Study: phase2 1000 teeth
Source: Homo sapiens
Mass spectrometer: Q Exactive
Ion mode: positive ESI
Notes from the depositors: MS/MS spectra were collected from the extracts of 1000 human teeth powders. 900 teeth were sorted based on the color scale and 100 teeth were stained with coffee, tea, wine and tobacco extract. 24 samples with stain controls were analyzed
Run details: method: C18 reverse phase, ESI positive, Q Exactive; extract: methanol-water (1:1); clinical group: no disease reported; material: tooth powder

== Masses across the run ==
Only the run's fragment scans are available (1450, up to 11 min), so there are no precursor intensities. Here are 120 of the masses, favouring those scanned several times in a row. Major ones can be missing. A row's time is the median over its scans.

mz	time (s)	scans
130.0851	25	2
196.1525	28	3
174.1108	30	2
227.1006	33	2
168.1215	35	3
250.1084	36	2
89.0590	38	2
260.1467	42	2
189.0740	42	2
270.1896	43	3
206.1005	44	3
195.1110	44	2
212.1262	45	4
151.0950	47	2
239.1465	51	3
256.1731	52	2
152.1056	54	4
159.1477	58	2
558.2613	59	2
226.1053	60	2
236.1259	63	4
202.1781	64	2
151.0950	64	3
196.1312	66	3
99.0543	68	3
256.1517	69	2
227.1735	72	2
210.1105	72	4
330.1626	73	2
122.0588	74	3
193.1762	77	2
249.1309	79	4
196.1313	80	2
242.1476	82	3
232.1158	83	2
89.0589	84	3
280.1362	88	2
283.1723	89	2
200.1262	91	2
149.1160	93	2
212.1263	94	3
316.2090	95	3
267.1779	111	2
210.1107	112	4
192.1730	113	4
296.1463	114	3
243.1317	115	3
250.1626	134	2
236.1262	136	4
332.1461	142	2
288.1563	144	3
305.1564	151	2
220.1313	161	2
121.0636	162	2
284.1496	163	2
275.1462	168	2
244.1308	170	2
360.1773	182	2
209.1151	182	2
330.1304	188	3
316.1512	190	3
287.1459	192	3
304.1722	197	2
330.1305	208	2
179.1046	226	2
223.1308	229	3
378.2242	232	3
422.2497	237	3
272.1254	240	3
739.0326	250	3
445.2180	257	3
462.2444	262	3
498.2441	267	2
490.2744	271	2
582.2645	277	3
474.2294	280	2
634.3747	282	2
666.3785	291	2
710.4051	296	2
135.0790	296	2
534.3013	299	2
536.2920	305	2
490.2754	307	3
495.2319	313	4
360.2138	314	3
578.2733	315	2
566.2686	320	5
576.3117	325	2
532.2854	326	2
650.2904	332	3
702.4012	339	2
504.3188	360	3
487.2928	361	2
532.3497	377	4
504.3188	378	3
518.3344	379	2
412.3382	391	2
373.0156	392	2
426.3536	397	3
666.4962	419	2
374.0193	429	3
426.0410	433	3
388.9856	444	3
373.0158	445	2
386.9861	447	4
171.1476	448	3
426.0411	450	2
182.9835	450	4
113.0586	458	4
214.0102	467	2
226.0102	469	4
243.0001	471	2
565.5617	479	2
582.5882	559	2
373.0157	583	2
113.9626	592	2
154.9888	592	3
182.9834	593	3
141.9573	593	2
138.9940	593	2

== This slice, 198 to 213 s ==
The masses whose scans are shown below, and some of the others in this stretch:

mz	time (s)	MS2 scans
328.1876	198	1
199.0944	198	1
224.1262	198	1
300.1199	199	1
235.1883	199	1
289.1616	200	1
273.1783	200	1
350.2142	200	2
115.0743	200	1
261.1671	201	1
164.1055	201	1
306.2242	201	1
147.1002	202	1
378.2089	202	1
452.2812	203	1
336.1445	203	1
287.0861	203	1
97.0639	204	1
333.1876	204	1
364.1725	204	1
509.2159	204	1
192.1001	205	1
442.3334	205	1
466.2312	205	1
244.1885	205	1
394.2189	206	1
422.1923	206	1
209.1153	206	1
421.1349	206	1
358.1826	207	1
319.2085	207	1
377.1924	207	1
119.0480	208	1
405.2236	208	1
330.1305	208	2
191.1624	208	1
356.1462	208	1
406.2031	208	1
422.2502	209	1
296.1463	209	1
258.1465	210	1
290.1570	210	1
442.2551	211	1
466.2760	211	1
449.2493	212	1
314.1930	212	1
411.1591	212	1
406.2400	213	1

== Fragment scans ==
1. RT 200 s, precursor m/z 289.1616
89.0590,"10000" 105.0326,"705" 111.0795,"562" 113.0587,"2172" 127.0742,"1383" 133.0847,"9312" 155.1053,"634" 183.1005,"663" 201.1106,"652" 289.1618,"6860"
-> Ion formula probably C14H25O6+. This scan alone may not settle the call.
Peak assignments: 89.0590 = C4H9O2+; 105.0326 = C7H5O+; 111.0795 = C7H11O+; 113.0587 = C6H9O2+; 127.0742 = C7H11O2+; 133.0847 = C6H13O3+; 155.1053 = C9H15O2+; 183.1005 = C10H15O3+; 201.1106 = C10H17O4+ (loss of C4H8O2); 289.1618 = C14H25O6+ precursor

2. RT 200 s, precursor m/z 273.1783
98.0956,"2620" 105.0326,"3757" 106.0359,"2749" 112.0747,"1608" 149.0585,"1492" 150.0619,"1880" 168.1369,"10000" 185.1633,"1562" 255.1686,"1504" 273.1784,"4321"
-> Ion formula C13H25N2O4+; adduct and structure open.
Peak assignments: 98.0956 = C6H12N+; 105.0326 = C7H5O+; 112.0747 = C6H10NO+; 149.0585 = C9H9O2+; 168.1369 = C10H18NO+; 185.1633 = C10H21N2O+ (loss of C3H4O3); 255.1686 = C13H23N2O3+ (loss of H2O); 273.1784 = C13H25N2O4+ precursor

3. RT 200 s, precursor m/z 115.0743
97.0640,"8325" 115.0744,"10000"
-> Ion formula C6H11O2+; adduct and structure open.
Peak assignments: 97.0640 = C6H9O+ (loss of H2O); 115.0744 = C6H11O2+ precursor

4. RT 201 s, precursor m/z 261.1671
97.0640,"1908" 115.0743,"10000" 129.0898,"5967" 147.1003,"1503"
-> Likely formula C13H24O5 ([M+H]+, ion C13H25O5+).
Peak assignments: 97.0640 = C6H9O+; 115.0743 = C6H11O2+; 129.0898 = C7H13O2+; 147.1003 = C7H15O3+

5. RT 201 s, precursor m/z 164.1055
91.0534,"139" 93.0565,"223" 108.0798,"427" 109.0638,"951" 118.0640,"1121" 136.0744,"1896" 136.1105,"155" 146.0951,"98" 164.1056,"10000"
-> Ion formula C10H14NO+; adduct and structure open. Class: Benzene and substituted derivatives.
Peak assignments: 91.0534 = C7H7+ (loss of C3H7NO); 93.0565 = C6H7N+•; 108.0798 = C7H10N+ (loss of C3H4O); 109.0638 = C7H9O+ (loss of C3H5N); 118.0640 = C8H8N+ (loss of C2H6O); 136.0744 = C8H10NO+ (loss of C2H4); 136.1105 = C9H14N+ (loss of CO); 146.0951 = C10H12N+ (loss of H2O); 164.1056 = C10H14NO+ precursor

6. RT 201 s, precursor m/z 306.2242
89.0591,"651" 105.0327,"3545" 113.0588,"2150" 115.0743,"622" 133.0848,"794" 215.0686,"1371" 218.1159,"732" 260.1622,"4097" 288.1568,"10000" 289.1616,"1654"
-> Small ions: 89.0591 C4H9O2+.

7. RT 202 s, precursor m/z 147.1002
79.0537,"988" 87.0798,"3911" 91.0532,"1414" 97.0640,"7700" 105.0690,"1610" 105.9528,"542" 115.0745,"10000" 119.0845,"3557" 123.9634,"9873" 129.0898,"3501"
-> Likely formula C7H14O3 ([M+H]+, ion C7H15O3+).
Peak assignments: 79.0537 = C6H7+; 87.0798 = C5H11O+ (loss of C2H4O2); 97.0640 = C6H9O+; 115.0745 = C6H11O2+ (loss of CH4O); 129.0898 = C7H13O2+ (loss of H2O)
Chance of each structure for C7H14O3 [M+H]+: methyl 3-hydroxyhexanoate, CCCC(O)CC(=O)OC (29%); none of these (71%)

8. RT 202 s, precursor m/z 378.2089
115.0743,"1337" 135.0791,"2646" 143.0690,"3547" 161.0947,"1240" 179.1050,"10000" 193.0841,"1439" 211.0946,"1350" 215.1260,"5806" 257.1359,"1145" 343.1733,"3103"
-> Ion formula probably C17H32NO8+.
Peak assignments: 115.0743 = C6H11O2+; 135.0791 = C9H11O+; 143.0690 = C7H11O3+; 161.0947 = C11H13O+; 179.1050 = C11H15O2+; 193.0841 = C11H13O3+; 215.1260 = C11H19O4+; 257.1359 = C13H21O5+; 343.1733 = C17H27O7+ (loss of H2O + NH3)

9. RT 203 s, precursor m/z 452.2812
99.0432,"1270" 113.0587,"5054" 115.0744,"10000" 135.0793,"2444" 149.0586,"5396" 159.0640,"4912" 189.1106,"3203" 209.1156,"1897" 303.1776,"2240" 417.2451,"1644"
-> Ion formula probably C21H42NO9+.
Peak assignments: 99.0432 = C5H7O2+; 113.0587 = C6H9O2+; 115.0744 = C6H11O2+; 135.0793 = C9H11O+; 149.0586 = C9H9O2+; 159.0640 = C7H11O4+; 189.1106 = C9H17O4+; 209.1156 = C12H17O3+; 303.1776 = C15H27O6+; 417.2451 = C21H37O8+ (loss of H2O + NH3)

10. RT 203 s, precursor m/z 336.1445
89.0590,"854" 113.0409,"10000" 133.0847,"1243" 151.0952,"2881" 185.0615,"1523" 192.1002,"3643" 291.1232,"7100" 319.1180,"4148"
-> Ion formula probably C14H26NO6S+.
Peak assignments: 89.0590 = C4H9O2+; 113.0409 = C6H9S+; 133.0847 = C6H13O3+; 151.0952 = C6H15O4+; 185.0615 = C9H13O2S+; 192.1002 = C11H14NO2+; 291.1232 = C13H23O5S+ (loss of CH3NO); 319.1180 = C14H23O6S+ (loss of NH3)

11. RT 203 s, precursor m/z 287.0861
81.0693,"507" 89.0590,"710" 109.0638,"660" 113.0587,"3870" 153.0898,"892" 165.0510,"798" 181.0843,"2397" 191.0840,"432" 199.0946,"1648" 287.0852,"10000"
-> Ion formula probably C14H16NaO5+.
Peak assignments: 81.0693 = C6H9+; 89.0590 = C4H9O2+; 109.0638 = C7H9O+; 113.0587 = C6H9O2+; 153.0898 = C9H13O2+; 165.0510 = C7H10NaO3+; 181.0843 = C10H13O3+; 199.0946 = C10H15O4+ (loss of C4HNaO); 287.0852 = C14H16NaO5+ precursor

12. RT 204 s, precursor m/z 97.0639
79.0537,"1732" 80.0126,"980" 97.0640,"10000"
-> Likely formula C6H8O ([M+H]+, ion C6H9O+).
Peak assignments: 79.0537 = C6H7+ (loss of H2O); 97.0640 = C6H9O+ precursor

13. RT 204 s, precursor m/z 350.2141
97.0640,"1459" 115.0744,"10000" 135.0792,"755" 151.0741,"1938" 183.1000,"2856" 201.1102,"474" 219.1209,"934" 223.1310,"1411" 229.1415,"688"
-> Ion formula probably C16H32NO7+. This scan alone may not settle the call.
Peak assignments: 97.0640 = C6H9O+; 115.0744 = C6H11O2+; 135.0792 = C9H11O+; 151.0741 = C9H11O2+; 183.1000 = C10H15O3+; 201.1102 = C10H17O4+; 219.1209 = C10H19O5+; 223.1310 = C13H19O3+; 229.1415 = C12H21O4+

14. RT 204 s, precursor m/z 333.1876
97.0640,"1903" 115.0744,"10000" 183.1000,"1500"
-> Ion formula probably C16H29O7+. This ion alone may not settle the call.
Peak assignments: 97.0640 = C6H9O+; 115.0744 = C6H11O2+; 183.1000 = C10H15O3+

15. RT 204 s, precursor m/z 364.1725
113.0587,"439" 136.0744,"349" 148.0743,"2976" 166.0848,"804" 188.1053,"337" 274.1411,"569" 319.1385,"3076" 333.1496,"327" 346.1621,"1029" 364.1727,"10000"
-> Likely formula C19H25NO6 ([M+H]+, ion C19H26NO6+).
Peak assignments: 113.0587 = C6H9O2+; 136.0744 = C8H10NO+; 148.0743 = C9H10NO+; 166.0848 = C9H12NO2+; 188.1053 = C12H14NO+; 274.1411 = C16H20NO3+ (loss of C3H6O3); 319.1385 = C17H21NO5+•; 346.1621 = C19H24NO5+ (loss of H2O); 364.1727 = C19H26NO6+ precursor

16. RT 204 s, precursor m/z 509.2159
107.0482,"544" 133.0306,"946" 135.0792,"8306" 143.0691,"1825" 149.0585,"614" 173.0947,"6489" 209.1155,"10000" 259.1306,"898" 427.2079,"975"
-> Small ions: 143.0691 C7H11O3+, 135.0792 C9H11O+, 107.0482 C7H7O+. Candidate ion formulas, none certain: C26H37O8S+ 0.30.

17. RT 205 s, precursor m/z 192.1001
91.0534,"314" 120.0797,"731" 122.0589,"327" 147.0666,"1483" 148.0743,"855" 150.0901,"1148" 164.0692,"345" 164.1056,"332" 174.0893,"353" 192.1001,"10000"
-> Ion formula C11H14NO2+; adduct and structure open.
Peak assignments: 91.0534 = C7H7+; 120.0797 = C8H10N+ (loss of C3H4O2); 122.0589 = C7H8NO+ (loss of C4H6O); 147.0666 = C9H9NO+•; 148.0743 = C9H10NO+ (loss of C2H4O); 150.0901 = C9H12NO+ (loss of C2H2O); 164.0692 = C9H10NO2+ (loss of C2H4); 164.1056 = C10H14NO+ (loss of CO); 174.0893 = C11H12NO+ (loss of H2O); 192.1001 = C11H14NO2+ precursor

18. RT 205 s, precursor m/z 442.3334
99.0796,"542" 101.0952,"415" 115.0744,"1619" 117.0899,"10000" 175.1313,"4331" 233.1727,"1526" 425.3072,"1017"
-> Likely PPG (7), CC(O)COC(C)COC(C)COC(C)COC(C)COC(C)COC(C)CO (C21H44O8, [M+NH4]+). Class: Organooxygen compounds.
Peak assignments: 99.0796 = C6H11O+; 101.0952 = C6H13O+; 115.0744 = C6H11O2+; 117.0899 = C6H13O2+; 175.1313 = C9H19O3+; 233.1727 = C12H25O4+; 425.3072 = C21H45O8+ (loss of NH3)
Chance of each structure for C21H44O8 [M+NH4]+: PPG (7), CC(O)COC(C)COC(C)COC(C)COC(C)COC(C)COC(C)CO (76%); CC(O)COCC(C)OCC(C)OCC(C)OCC(C)OCC(C)OCC(C)O (4%); none of these (20%)

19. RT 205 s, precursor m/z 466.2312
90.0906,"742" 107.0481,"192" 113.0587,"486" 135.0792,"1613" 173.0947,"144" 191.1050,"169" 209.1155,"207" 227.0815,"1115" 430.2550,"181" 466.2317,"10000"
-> Ion formula probably C25H37ClNO5+. Class: Benzene and substituted derivatives.
Peak assignments: 90.0906 = C4H12NO+; 107.0481 = C7H7O+; 113.0587 = C6H9O2+; 135.0792 = C9H11O+; 173.0947 = C12H13O+; 191.1050 = C12H15O2+; 209.1155 = C12H17O3+; 227.0815 = C12H16ClO2+; 430.2550 = C25H36NO5+ (loss of HCl); 466.2317 = C25H37ClNO5+ precursor

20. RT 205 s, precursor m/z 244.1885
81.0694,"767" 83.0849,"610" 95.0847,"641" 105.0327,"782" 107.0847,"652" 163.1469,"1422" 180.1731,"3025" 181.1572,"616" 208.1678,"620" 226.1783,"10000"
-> Likely formula C13H25NO3 ([M+H]+, ion C13H26NO3+). Class: Fatty Acyls.
Peak assignments: 81.0694 = C6H9+; 83.0849 = C6H11+; 95.0847 = C7H11+; 105.0327 = C7H5O+; 107.0847 = C8H11+; 163.1469 = C12H19+; 180.1731 = C12H22N+ (loss of CH2O2 + H2O); 181.1572 = C12H21O+ (loss of CH5NO2); 208.1678 = C13H22NO+ (loss of 2 H2O); 226.1783 = C13H24NO2+ (loss of H2O)
Chance of each structure for C13H25NO3 [M+H]+: 13-amino-13-oxotridecanoic acid, NC(=O)CCCCCCCCCCCC(=O)O (in silico) (21%); none of these (79%)

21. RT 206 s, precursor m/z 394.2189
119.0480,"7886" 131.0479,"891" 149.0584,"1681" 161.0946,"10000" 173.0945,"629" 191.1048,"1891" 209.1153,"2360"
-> Ion formula C21H32NO6+; adduct and structure open. Class: Benzene and substituted derivatives.
Peak assignments: 119.0480 = C8H7O+; 131.0479 = C9H7O+; 149.0584 = C9H9O2+; 161.0946 = C11H13O+; 173.0945 = C12H13O+; 191.1048 = C12H15O2+; 209.1153 = C12H17O3+

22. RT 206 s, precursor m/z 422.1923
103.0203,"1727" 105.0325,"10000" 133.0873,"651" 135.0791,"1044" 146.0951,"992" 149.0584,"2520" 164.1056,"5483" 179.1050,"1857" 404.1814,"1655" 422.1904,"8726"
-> Likely formula C25H27NO5 ([M+H]+, ion C25H28NO5+).
Peak assignments: 105.0325 = C7H5O+; 135.0791 = C9H11O+; 146.0951 = C10H12N+; 149.0584 = C9H9O2+; 164.1056 = C10H14NO+; 179.1050 = C11H15O2+; 404.1814 = C25H26NO4+ (loss of H2O); 422.1904 = C25H28NO5+ precursor

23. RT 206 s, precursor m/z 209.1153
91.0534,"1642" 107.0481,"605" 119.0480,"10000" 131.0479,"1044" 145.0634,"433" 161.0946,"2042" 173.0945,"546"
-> Ion formula C12H17O3+; adduct and structure open.
Peak assignments: 91.0534 = C7H7+; 107.0481 = C7H7O+; 119.0480 = C8H7O+ (loss of C4H10O2); 131.0479 = C9H7O+; 145.0634 = C10H9O+; 161.0946 = C11H13O+ (loss of CH4O2); 173.0945 = C12H13O+ (loss of 2 H2O)

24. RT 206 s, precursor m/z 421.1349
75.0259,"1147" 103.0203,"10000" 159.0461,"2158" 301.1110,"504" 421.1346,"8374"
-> Candidate ion formulas, none certain: C15H25N4O8S+ 0.19.

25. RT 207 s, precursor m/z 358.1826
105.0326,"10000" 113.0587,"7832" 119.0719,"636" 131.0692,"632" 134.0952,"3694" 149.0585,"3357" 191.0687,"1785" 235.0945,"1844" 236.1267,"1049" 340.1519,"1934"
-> Ion formula C17H28NO7+; adduct and structure open. Class: Benzene and substituted derivatives.
Peak assignments: 105.0326 = C7H5O+; 113.0587 = C6H9O2+; 131.0692 = C6H11O3+; 149.0585 = C9H9O2+; 191.0687 = C11H11O3+; 236.1267 = C13H18NO3+

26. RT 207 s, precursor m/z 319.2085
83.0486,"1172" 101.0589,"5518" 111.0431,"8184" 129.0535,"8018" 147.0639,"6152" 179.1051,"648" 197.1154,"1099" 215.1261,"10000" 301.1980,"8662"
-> Likely formula C16H30O6 ([M+H]+, ion C16H31O6+). Class: Fatty Acyls.
Peak assignments: 83.0486 = C5H7O+; 101.0589 = C5H9O2+; 111.0431 = C6H7O2+; 129.0535 = C6H9O3+; 147.0639 = C6H11O4+; 215.1261 = C11H19O4+; 301.1980 = C16H29O5+ (loss of H2O)
Chance of each structure for C16H30O6 [M+H]+: bis(3-hydroxy-2,2-dimethylpropyl) hexanedioate, CC(C)(CO)COC(=O)CCCCC(=O)OCC(C)(C)CO (21%); bis(5-hydroxypentyl) hexanedioate, O=C(CCCCC(=O)OCCCCCO)OCCCCCO (5%); none of these (74%)

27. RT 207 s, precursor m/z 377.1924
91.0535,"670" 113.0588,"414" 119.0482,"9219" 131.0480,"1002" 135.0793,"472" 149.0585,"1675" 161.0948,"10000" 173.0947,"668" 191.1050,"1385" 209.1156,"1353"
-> Tentatively Bisphenol A bis(2,3-dihydroxypropyl) ether, CC(C)(c1ccc(OCC(O)CO)cc1)c1ccc(OCC(O)CO)cc1 or a related isomer (C21H28O6, [M+H]+). Class: Benzene and substituted derivatives.
Peak assignments: 91.0535 = C7H7+; 113.0588 = C6H9O2+; 119.0482 = C8H7O+; 131.0480 = C9H7O+; 135.0793 = C9H11O+; 149.0585 = C9H9O2+; 161.0948 = C11H13O+; 173.0947 = C12H13O+; 191.1050 = C12H15O2+; 209.1156 = C12H17O3+
Chance of each structure for C21H28O6 [M+H]+: Bisphenol A bis(2,3-dihydroxypropyl) ether, CC(C)(c1ccc(OCC(O)CO)cc1)c1ccc(OCC(O)CO)cc1 (40%); CC(C)(c1ccccc1OCC(O)CO)c1ccccc1OCC(O)CO (8%); CC(C)(c1ccc(OCCOCO)cc1)c1ccc(OCCOCO)cc1 (3%); CC(C)(c1ccc(O)c(CC(O)CO)c1)c1ccc(O)c(CC(O)CO)c1 (3%); none of these (46%)

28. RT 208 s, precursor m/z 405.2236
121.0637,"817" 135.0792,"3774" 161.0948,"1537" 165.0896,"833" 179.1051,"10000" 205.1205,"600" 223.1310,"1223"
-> Ion formula C23H33O6+; adduct and structure open. Class: Benzene and substituted derivatives.
Peak assignments: 121.0637 = C8H9O+; 135.0792 = C9H11O+; 161.0948 = C11H13O+; 165.0896 = C10H13O2+; 179.1051 = C11H15O2+; 205.1205 = C13H17O2+; 223.1310 = C13H19O3+

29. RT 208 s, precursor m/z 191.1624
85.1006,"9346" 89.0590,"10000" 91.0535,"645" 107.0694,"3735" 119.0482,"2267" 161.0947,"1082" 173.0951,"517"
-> Tentatively 2-[2-(Hexyloxy)ethoxy]ethanol, CCCCCCOCCOCCO (C10H22O3, [M+H]+). Class: Organooxygen compounds.
Peak assignments: 85.1006 = C6H13+; 89.0590 = C4H9O2+; 107.0694 = C4H11O3+ (loss of C6H12)
Chance of each structure for C10H22O3 [M+H]+: 2-[2-(Hexyloxy)ethoxy]ethanol, CCCCCCOCCOCCO (51%); 2-[2-(4-methylpentoxy)ethoxy]ethanol, CC(C)CCCOCCOCCO (3%); none of these (46%)

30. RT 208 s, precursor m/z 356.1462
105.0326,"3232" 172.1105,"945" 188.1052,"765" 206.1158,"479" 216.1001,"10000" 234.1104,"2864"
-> Ion formula C20H22NO5+; adduct and structure open.
Peak assignments: 105.0326 = C7H5O+; 172.1105 = C12H14N+; 188.1052 = C12H14NO+; 206.1158 = C12H16NO2+; 216.1001 = C13H14NO2+; 234.1104 = C13H16NO3+

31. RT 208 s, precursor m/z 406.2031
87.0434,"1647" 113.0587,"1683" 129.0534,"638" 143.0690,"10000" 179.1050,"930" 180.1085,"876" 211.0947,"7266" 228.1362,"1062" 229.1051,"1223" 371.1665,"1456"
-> Likely formula C18H28O9 ([M+NH4]+, ion C18H32NO9+).
Peak assignments: 87.0434 = C4H7O2+; 113.0587 = C6H9O2+; 129.0534 = C6H9O3+; 143.0690 = C7H11O3+; 179.1050 = C11H15O2+; 211.0947 = C11H15O4+; 228.1362 = C15H18NO+; 229.1051 = C11H17O5+; 371.1665 = C18H27O8+ (loss of H2O + NH3)

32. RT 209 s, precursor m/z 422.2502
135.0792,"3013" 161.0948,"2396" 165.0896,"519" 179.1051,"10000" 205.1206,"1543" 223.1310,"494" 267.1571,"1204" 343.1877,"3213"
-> Likely formula C23H32O6 ([M+NH4]+, ion C23H36NO6+). Class: Benzene and substituted derivatives.
Peak assignments: 135.0792 = C9H11O+; 161.0948 = C11H13O+; 165.0896 = C10H13O2+; 179.1051 = C11H15O2+; 205.1206 = C13H17O2+; 223.1310 = C13H19O3+; 267.1571 = C15H23O4+; 343.1877 = C21H27O4+
Chance of each structure for C23H32O6 [M+NH4]+: CC(C)(c1ccc(OCCO)cc1)c1ccc(OCCOCCOCCO)cc1 (in silico) (8%); CC(C)(c1ccc(OCCOCCO)cc1)c1ccc(OCCOCCO)cc1 (4%); CC(O)OCCOc1ccc(C(C)(C)c2ccc(OCCOC(C)O)cc2)cc1 (3%); none of these (85%)

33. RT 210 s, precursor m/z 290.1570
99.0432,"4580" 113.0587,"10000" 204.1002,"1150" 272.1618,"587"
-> Tentatively C=CC(=O)OCCOCCOCCOC(=O)C(=C)C (C13H20O6, [M+NH4]+). Class: Carboxylic acids and derivatives.
Peak assignments: 99.0432 = C5H7O2+; 113.0587 = C6H9O2+; 204.1002 = C12H14NO2+
Chance of each structure for C13H20O6 [M+NH4]+: C=CC(=O)OCCOCCOCCOC(=O)C(=C)C (70%); none of these (30%)

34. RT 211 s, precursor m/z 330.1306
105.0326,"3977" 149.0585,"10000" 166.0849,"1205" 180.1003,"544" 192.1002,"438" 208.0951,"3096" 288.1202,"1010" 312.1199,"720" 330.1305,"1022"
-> Likely formula C18H19NO5 ([M+H]+, ion C18H20NO5+). Class: Benzene and substituted derivatives.
Peak assignments: 105.0326 = C7H5O+; 149.0585 = C9H9O2+; 166.0849 = C9H12NO2+; 180.1003 = C10H14NO2+; 192.1002 = C11H14NO2+; 208.0951 = C11H14NO3+; 288.1202 = C16H18NO4+ (loss of C2H2O); 312.1199 = C18H18NO4+ (loss of H2O); 330.1305 = C18H20NO5+ precursor

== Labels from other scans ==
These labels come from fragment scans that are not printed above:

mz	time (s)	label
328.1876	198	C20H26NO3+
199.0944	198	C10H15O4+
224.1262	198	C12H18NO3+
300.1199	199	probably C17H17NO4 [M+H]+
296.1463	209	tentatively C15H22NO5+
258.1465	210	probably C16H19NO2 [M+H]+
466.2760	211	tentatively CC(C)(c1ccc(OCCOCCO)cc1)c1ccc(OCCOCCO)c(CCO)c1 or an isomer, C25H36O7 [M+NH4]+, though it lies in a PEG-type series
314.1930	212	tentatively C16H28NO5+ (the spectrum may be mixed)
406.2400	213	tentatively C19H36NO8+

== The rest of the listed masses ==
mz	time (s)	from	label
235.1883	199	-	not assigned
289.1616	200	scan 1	tentatively C14H25O6+
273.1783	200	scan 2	C13H25N2O4+
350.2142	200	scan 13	tentatively C16H32NO7+
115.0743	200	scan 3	C6H11O2+
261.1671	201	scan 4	probably C13H24O5 [M+H]+
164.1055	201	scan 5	C10H14NO+
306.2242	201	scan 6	not assigned
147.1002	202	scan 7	probably C7H14O3 [M+H]+
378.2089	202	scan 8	tentatively C17H32NO8+
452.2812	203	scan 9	tentatively C21H42NO9+
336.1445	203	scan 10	tentatively C14H26NO6S+
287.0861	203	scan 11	tentatively C14H16NaO5+
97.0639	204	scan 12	probably C6H8O [M+H]+
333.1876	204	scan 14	tentatively C16H29O7+
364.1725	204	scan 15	probably C19H25NO6 [M+H]+
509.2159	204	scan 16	not assigned
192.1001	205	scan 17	C11H14NO2+
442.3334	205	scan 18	likely PPG (7), C21H44O8 [M+NH4]+, usually a lab contaminant
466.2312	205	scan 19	tentatively C25H37ClNO5+
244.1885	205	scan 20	probably C13H25NO3 [M+H]+
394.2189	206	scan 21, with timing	probably [M+NH4]+ of the molecule that gives 377.1924 (tentatively Bisphenol A bis(2,3-dihydroxypropyl) ether or an isomer), usually a lab contaminant
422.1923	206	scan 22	probably C25H27NO5 [M+H]+
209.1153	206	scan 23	C12H17O3+
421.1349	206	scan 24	not assigned
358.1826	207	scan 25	C17H28NO7+
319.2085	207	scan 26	probably C16H30O6 [M+H]+
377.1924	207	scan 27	tentatively Bisphenol A bis(2,3-dihydroxypropyl) ether or an isomer, C21H28O6 [M+H]+, usually a lab contaminant
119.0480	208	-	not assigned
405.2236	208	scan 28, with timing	probably [M+H]+ of the molecule that gives 422.2502 (C23H32O6), in a PEG-type series, so probably a contaminant
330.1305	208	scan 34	probably C18H19NO5 [M+H]+
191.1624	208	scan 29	tentatively 2-[2-(Hexyloxy)ethoxy]ethanol, C10H22O3 [M+H]+, usually a lab contaminant
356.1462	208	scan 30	C20H22NO5+
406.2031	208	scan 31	probably C18H28O9 [M+NH4]+
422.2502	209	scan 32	probably C23H32O6 [M+NH4]+, in a PEG-type series, so probably a contaminant
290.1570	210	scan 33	tentatively C=CC(=O)OCCOCCOCCOC(=O)C(=C)C, C13H20O6 [M+NH4]+, usually a lab contaminant
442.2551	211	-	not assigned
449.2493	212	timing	probably [M+H]+ of the molecule that gives 466.2760 (C25H36O7), though it lies in a PEG-type series
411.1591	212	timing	probably [M+Na]+ of the molecule that gives 406.2031 (C18H28O9)

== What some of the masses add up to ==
- At 207 s, 2 masses probably come from one molecule, tentatively Bisphenol A bis(2,3-dihydroxypropyl) ether or an isomer (C21H28O6), usually a lab contaminant: 377.1924 [M+H]+ and 394.2189 [M+NH4]+.
- At 208 s, 2 masses probably come from one molecule, C18H28O9: 406.2031 [M+NH4]+ and 411.1591 [M+Na]+.
- At 209 s, 2 masses probably come from one molecule, C23H32O6, in a PEG-type series, so probably a contaminant: 422.2502 [M+NH4]+ and 405.2236 [M+H]+.
- At 211 s, 2 masses probably come from one molecule, tentatively CC(C)(c1ccc(OCCOCCO)cc1)c1ccc(OCCOCCO)c(CCO)c1 or an isomer (C25H36O7), though it lies in a PEG-type series: 466.2760 [M+NH4]+ and 449.2493 [M+H]+.